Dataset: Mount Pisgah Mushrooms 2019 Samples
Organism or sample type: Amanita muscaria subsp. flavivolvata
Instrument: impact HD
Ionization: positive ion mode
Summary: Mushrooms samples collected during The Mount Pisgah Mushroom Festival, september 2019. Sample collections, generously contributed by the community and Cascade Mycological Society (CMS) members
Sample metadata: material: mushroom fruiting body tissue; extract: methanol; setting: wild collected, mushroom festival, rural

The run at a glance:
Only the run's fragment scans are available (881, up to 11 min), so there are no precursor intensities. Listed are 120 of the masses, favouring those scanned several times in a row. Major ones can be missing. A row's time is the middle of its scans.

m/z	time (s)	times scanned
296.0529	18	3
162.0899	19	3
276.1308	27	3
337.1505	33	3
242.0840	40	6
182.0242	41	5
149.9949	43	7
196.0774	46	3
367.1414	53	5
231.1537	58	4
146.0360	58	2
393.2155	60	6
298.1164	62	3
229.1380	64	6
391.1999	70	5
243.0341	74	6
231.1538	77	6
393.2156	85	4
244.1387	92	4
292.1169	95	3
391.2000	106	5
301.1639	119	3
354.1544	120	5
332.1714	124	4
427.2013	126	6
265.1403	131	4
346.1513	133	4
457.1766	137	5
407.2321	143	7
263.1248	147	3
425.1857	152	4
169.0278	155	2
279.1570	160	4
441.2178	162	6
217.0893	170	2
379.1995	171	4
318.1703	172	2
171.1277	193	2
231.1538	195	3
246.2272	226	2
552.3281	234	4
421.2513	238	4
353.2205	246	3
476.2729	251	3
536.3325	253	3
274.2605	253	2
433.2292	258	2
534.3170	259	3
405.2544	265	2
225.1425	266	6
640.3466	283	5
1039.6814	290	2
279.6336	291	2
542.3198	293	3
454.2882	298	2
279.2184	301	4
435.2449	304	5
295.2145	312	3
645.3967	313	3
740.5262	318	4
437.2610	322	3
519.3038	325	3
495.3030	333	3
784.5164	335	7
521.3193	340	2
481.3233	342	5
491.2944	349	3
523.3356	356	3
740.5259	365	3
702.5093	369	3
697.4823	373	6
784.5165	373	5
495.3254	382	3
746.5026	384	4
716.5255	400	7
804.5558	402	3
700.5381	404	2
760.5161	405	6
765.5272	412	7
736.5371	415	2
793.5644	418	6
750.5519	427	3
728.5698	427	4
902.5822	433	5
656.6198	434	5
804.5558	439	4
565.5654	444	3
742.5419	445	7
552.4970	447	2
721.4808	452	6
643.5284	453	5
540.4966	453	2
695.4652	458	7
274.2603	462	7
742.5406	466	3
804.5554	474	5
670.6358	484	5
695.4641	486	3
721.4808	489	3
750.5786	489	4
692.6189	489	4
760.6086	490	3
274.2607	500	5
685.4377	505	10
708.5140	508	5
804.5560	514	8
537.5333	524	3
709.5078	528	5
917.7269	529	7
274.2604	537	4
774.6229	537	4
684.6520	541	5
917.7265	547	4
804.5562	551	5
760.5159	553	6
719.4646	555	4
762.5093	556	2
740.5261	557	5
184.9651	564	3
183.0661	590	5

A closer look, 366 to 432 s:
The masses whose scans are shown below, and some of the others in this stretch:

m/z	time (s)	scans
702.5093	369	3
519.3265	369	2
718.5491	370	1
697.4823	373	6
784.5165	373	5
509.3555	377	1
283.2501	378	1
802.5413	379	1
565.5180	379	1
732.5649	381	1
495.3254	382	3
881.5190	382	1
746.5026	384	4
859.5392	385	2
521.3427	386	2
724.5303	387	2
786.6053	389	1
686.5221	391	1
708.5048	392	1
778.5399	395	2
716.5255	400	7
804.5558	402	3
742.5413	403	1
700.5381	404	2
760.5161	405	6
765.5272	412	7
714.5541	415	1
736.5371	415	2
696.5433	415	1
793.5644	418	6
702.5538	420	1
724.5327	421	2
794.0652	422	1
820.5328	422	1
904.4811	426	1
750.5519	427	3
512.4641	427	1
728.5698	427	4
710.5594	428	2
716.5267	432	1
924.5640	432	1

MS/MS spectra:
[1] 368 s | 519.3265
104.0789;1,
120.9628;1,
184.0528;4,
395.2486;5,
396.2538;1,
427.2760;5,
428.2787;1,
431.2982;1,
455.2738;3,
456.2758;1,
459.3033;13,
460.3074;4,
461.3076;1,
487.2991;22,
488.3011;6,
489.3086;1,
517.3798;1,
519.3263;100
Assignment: Neutral losses: CH4O to 487.2991, C2H4O2 to 459.3033.

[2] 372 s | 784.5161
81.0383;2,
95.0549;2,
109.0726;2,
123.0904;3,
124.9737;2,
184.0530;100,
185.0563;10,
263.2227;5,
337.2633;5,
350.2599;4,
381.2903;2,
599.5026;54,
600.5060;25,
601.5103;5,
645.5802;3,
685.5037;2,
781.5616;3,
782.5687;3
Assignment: Probably PS 34:1, C40H76NO10P, as [M+Na]+. Another ion of the same compound would help confirm this. Estimated probability 0.80.
Peak formulas, by exact mass:
  263.2227 C14H31O4+

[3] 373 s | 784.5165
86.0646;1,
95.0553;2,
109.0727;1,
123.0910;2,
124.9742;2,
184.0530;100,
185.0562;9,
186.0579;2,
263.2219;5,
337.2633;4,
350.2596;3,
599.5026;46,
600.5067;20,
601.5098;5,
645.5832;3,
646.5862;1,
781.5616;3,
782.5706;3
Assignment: Probably PS 34:1, C40H76NO10P, as [M+Na]+. Another ion of the same compound would help confirm this. Estimated probability 0.80.
Peak formulas, by exact mass:
  263.2219 C14H31O4+

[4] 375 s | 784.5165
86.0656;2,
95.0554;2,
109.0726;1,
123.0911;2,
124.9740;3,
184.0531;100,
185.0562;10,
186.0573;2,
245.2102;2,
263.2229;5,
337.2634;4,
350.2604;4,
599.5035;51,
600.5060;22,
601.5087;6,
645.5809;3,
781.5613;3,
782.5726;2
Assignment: Tentatively the lipid PS 34:1 (C40H76NO10P, [M+Na]+). Another ion of the same compound would help confirm this. Estimated probability 0.70.
Peak formulas, by exact mass:
  263.2229 C14H31O4+

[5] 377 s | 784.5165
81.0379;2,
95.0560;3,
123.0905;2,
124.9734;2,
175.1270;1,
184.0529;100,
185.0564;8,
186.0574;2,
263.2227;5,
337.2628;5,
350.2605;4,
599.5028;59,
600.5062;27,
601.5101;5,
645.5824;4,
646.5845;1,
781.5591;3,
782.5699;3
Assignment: Probably PS 34:1, C40H76NO10P, as [M+Na]+. Another ion of the same compound would help confirm this. Estimated probability 0.82.
Peak formulas, by exact mass:
  263.2227 C14H31O4+

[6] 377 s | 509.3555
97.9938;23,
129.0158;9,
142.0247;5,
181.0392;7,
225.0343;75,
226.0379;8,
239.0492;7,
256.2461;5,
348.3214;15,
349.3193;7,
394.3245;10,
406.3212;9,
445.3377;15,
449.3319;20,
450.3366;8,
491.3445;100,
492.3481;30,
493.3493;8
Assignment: Neutral losses: H2O to 491.3445, C2H4O2 to 449.3319, CH2O2 + H2O to 445.3377.

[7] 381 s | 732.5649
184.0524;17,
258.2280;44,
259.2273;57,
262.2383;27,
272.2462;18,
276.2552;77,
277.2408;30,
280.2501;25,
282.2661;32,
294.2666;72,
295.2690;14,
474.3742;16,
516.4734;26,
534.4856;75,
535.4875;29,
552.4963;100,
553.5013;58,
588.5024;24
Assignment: Probably HexCer 34:1;O4, C40H77NO10, as [M+H]+.

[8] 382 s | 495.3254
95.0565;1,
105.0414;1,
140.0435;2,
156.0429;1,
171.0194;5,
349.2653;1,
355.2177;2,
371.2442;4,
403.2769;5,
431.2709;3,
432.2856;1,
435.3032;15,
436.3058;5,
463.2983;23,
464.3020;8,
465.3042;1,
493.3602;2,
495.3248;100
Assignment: Neutral losses: CH4O to 463.2983, C2H4O2 to 435.3032.

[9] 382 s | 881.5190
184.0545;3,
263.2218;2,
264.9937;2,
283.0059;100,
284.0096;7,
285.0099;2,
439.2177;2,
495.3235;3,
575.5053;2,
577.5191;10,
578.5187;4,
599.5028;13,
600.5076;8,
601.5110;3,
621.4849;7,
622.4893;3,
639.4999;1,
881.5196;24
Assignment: Tentative composition C47H78O13P+. Another ion of the same compound would help confirm this. Estimated probability 0.58.
Peak formulas, by exact mass:
  283.0059 C4H12O12P+
  577.5191 C37H69O4+
  599.5028 C39H67O4+
  881.5196 C47H78O13P+ (precursor)

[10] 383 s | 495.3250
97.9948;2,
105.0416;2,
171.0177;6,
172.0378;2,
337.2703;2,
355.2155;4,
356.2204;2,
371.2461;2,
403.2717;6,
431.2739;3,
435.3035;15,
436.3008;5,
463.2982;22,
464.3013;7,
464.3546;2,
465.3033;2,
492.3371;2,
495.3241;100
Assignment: Neutral losses: CH4O to 463.2982, C2H4O2 to 435.3035.

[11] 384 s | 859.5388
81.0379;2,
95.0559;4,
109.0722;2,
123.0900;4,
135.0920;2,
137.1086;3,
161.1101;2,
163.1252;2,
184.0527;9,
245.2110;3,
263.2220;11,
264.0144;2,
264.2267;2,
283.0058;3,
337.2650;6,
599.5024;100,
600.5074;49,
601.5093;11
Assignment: Tentative composition C45H80O13P+. This scan alone may not settle the call. Estimated probability 0.66.
Peak formulas, by exact mass:
  263.2220 C14H31O4+
  599.5024 C39H67O4+

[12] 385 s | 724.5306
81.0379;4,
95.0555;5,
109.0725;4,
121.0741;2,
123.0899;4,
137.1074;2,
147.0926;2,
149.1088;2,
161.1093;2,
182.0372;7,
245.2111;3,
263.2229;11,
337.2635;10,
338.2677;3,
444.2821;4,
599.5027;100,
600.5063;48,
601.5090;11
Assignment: Tentative composition C41H75NO7P+. Estimated probability 0.78.
Peak formulas, by exact mass:
  263.2229 C14H31O4+
  599.5027 C39H67O4+ (C2H8NO3P lost)

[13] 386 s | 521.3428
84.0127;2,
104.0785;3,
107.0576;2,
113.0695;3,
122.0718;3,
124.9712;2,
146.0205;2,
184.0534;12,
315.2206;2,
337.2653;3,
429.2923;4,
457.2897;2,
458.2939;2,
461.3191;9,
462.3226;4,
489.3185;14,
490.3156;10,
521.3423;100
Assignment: Neutral losses: C2H4O2 to 461.3191.

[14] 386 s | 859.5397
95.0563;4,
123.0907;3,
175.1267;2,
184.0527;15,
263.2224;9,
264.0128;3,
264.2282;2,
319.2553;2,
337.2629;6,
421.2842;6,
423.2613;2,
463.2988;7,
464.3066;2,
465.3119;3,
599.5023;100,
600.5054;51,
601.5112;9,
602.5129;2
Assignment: Tentative composition C45H80O13P+. This scan alone may not settle the call. Estimated probability 0.69.
Peak formulas, by exact mass:
  184.0527 C12H8O2+•
  263.2224 C14H31O4+
  599.5023 C39H67O4+

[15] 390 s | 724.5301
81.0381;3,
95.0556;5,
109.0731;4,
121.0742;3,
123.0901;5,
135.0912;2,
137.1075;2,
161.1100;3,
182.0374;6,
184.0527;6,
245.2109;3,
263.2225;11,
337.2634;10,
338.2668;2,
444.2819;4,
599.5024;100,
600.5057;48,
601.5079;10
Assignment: Tentative composition C41H75NO7P+. Estimated probability 0.78.
Peak formulas, by exact mass:
  263.2225 C14H31O4+
  599.5024 C39H67O4+ (C2H8NO3P lost)

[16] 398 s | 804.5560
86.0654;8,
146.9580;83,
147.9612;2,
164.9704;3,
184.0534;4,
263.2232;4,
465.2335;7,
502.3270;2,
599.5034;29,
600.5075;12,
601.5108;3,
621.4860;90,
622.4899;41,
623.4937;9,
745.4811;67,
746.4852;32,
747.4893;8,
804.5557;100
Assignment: Tentative composition C44H80NNaO8P+. This scan alone may not settle the call. Estimated probability 0.59.
Peak formulas, by exact mass:
  745.4811 C41H71NaO8P+ (C3H9N lost)
  804.5557 C44H80NNaO8P+ (precursor)

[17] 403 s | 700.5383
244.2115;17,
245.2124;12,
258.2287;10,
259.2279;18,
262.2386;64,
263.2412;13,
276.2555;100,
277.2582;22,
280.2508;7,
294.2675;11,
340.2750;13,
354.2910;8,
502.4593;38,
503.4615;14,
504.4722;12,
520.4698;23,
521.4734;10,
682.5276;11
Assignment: Tentative composition C39H74NO9+. Estimated probability 0.68.
Peak formulas, by exact mass:
  245.2124 C14H29O3+
  259.2279 C15H31O3+
  262.2386 C14H32NO3+
  340.2750 C24H36O+•
  520.4698 C33H62NO3+ (C6H12O6 lost)
  682.5276 C39H72NO8+ (H2O lost)

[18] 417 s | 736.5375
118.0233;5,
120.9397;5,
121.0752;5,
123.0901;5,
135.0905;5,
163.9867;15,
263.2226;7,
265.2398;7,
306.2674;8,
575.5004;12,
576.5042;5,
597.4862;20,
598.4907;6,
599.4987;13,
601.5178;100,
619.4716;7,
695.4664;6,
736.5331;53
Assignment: Tentatively the lipid HexCer 34:2;O3 (C40H75NO9, [M+Na]+). Another ion of the same compound would help confirm this. Estimated probability 0.63.
Peak formulas, by exact mass:
  263.2226 C14H31O4+
  599.4987 C37H68NaO4+ (C3H7NO5 lost)
  736.5331 C40H75NNaO9+ (precursor)

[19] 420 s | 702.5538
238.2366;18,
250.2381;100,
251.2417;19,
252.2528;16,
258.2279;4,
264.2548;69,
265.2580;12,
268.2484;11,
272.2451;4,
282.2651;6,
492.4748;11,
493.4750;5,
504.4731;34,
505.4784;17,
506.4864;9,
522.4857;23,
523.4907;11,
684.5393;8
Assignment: Tentative composition C39H76NO9+. Some main peaks are unassigned, so the spectrum may be mixed.

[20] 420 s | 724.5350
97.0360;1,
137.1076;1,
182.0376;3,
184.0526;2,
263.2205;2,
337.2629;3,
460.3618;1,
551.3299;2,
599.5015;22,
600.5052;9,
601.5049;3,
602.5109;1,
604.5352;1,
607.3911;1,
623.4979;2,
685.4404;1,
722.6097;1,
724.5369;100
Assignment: Probably HexCer 33:1;O3, C39H75NO9, as [M+Na]+. Another ion of the same compound would help confirm this. Estimated probability 0.79.
Peak formulas, by exact mass:
  263.2205 C14H31O4+
  337.2629 C20H35NO3+•
  460.3618 C25H50NO6+
  599.5015 C37H68NaO4+ (C2H7NO5 lost)
  724.5369 C39H75NNaO9+ (precursor)

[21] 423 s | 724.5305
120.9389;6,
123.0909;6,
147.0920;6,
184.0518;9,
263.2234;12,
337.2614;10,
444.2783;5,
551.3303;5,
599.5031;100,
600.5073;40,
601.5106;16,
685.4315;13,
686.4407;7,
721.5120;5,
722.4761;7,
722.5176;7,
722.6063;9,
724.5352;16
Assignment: Tentative composition C41H75NO7P+. Estimated probability 0.78.
Peak formulas, by exact mass:
  263.2234 C17H29NO+•
  599.5031 C39H67O4+ (C2H8NO3P lost)
  724.5352 C41H75NO7P+ (precursor)

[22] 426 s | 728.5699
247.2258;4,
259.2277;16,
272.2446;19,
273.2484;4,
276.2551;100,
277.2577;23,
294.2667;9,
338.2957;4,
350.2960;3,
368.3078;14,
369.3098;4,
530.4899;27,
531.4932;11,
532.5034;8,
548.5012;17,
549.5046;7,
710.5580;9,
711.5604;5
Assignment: Tentative composition C41H78NO9+. This scan alone may not settle the call.

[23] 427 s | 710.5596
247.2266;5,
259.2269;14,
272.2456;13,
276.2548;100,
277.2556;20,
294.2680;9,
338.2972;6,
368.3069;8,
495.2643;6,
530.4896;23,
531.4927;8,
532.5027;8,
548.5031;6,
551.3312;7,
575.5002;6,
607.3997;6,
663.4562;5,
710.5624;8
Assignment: Probably HexCer 35:3;O2, C41H75NO8, as [M+H]+. This scan alone may not settle the call. Estimated probability 0.74.
Peak formulas, by exact mass:
  247.2266 C14H31O3+
  259.2269 C15H31O3+
  276.2548 C15H34NO3+
  548.5031 C35H66NO3+ (C6H10O5 lost)
  575.5002 C37H67O4+ (C4H9NO4 lost)
  710.5624 C41H76NO8+ (precursor)

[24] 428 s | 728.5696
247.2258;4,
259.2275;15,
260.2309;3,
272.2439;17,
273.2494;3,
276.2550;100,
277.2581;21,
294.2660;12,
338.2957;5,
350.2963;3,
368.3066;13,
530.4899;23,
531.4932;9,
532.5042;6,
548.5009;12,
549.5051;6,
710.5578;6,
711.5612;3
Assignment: Tentative composition C41H78NO9+. This scan alone may not settle the call.

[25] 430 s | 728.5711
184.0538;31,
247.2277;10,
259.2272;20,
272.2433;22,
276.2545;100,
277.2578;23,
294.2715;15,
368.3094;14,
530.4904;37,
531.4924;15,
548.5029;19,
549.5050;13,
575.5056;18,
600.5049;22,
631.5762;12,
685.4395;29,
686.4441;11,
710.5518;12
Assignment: Ion C41H78NO9+, likely [M+H]+ of C41H77NO9; structure open. This scan alone may not settle the call. Estimated probability 0.71.
Peak formulas, by exact mass:
  247.2277 C14H31O3+
  259.2272 C15H31O3+
  276.2545 C15H34NO3+
  548.5029 C35H66NO3+ (C6H12O6 lost)
  549.5050 C39H65O+

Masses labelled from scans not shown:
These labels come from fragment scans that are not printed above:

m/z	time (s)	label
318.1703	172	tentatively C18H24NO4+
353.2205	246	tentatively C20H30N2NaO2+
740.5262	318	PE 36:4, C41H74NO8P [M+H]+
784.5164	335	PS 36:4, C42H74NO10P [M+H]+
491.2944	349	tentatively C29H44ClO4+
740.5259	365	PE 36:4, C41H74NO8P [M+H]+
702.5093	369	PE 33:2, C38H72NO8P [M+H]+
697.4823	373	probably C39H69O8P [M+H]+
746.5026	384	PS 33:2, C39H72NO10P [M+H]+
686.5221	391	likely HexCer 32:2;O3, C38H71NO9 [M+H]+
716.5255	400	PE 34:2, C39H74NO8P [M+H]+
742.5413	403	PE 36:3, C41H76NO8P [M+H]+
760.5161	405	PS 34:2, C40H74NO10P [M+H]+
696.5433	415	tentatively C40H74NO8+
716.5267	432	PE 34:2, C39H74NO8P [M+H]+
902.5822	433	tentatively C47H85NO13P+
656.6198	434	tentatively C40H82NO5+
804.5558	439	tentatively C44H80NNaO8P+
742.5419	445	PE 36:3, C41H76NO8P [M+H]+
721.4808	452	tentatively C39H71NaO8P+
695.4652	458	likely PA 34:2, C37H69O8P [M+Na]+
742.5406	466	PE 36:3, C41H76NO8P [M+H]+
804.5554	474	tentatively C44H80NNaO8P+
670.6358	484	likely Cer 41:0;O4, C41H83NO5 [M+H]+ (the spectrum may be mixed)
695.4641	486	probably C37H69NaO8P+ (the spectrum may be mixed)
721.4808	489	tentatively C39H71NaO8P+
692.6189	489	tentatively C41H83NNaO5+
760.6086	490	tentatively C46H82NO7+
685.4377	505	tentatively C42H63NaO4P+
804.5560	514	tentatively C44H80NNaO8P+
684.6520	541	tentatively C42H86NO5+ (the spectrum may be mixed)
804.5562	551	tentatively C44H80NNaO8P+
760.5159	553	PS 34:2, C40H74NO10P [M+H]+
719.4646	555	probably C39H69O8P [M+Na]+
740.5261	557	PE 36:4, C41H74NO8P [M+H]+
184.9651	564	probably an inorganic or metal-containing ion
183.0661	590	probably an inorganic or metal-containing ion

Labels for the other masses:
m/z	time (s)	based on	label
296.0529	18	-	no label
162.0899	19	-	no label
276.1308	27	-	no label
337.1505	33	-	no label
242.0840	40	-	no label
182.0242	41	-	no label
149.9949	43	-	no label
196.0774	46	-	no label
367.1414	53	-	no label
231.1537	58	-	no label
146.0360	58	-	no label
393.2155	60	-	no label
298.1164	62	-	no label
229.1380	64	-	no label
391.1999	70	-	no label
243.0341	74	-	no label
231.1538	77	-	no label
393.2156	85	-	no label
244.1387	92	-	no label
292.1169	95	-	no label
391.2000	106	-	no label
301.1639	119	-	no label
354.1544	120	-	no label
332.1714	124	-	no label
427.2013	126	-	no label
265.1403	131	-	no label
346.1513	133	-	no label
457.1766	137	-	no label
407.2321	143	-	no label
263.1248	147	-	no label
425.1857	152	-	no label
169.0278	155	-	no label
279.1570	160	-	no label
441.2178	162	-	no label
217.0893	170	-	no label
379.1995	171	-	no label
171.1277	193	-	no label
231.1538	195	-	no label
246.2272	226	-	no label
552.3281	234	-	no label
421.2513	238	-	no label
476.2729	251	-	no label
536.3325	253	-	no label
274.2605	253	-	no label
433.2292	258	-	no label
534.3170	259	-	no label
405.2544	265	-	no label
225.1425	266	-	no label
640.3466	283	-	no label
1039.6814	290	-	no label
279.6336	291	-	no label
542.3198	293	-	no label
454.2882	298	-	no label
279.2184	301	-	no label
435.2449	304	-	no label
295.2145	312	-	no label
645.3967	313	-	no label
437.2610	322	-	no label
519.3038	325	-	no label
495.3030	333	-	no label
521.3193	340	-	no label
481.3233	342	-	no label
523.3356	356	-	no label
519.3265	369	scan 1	no label
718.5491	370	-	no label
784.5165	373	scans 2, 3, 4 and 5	likely PS 34:1, C40H76NO10P [M+Na]+
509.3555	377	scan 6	no label
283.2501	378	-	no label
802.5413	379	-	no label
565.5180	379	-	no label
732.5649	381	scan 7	likely HexCer 34:1;O4, C40H77NO10 [M+H]+
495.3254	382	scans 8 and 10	no label
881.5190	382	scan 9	tentatively C47H78O13P+
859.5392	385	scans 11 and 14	tentatively C45H80O13P+
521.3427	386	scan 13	no label
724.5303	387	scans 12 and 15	tentatively C41H75NO7P+
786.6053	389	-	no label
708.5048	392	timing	probably [M+Na]+ of the molecule that gives 686.5221 (likely HexCer 32:2;O3)
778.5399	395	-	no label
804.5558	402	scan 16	tentatively C44H80NNaO8P+
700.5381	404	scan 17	tentatively C39H74NO9+
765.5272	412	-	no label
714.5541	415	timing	probably [M+H]+ of the molecule that gives 736.5371 (tentatively HexCer 34:2;O3)
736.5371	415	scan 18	tentatively HexCer 34:2;O3, C40H75NO9 [M+Na]+
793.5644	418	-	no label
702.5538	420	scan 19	tentatively C39H76NO9+ (the spectrum may be mixed)
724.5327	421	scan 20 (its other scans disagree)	likely HexCer 33:1;O3, C39H75NO9 [M+Na]+
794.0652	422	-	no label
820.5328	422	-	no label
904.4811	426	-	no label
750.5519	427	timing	probably [M+Na]+ of the molecule that gives 728.5698 (C41H77NO9)
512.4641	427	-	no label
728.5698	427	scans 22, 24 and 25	probably C41H77NO9 [M+H]+
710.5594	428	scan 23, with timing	likely HexCer 35:3;O2, C41H75NO8 [M+H]+, though it may just be [M+H-H2O]+ of the molecule that gives 728.5698 (C41H77NO9)
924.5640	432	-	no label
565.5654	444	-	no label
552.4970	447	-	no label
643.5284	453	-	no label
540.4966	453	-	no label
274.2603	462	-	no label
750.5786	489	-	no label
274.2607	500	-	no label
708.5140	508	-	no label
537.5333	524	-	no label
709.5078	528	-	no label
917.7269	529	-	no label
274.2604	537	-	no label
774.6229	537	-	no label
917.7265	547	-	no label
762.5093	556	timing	probably [M+Na]+ of the molecule that gives 740.5261 (PE 36:4)

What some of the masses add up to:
- At 391 s, 2 masses probably come from one molecule, likely HexCer 32:2;O3 (C38H71NO9): 686.5221 [M+H]+ and 708.5048 [M+Na]+.
- At 415 s, 2 masses probably come from one molecule, tentatively HexCer 34:2;O3 (C40H75NO9): 736.5371 [M+Na]+ and 714.5541 [M+H]+.
- At 427 s, 2 masses probably come from one molecule, C41H77NO9: 728.5698 [M+H]+ and 750.5519 [M+Na]+.
- At 557 s, 2 masses probably come from one molecule, PE 36:4 (C41H74NO8P): 740.5261 [M+H]+ and 762.5093 [M+Na]+.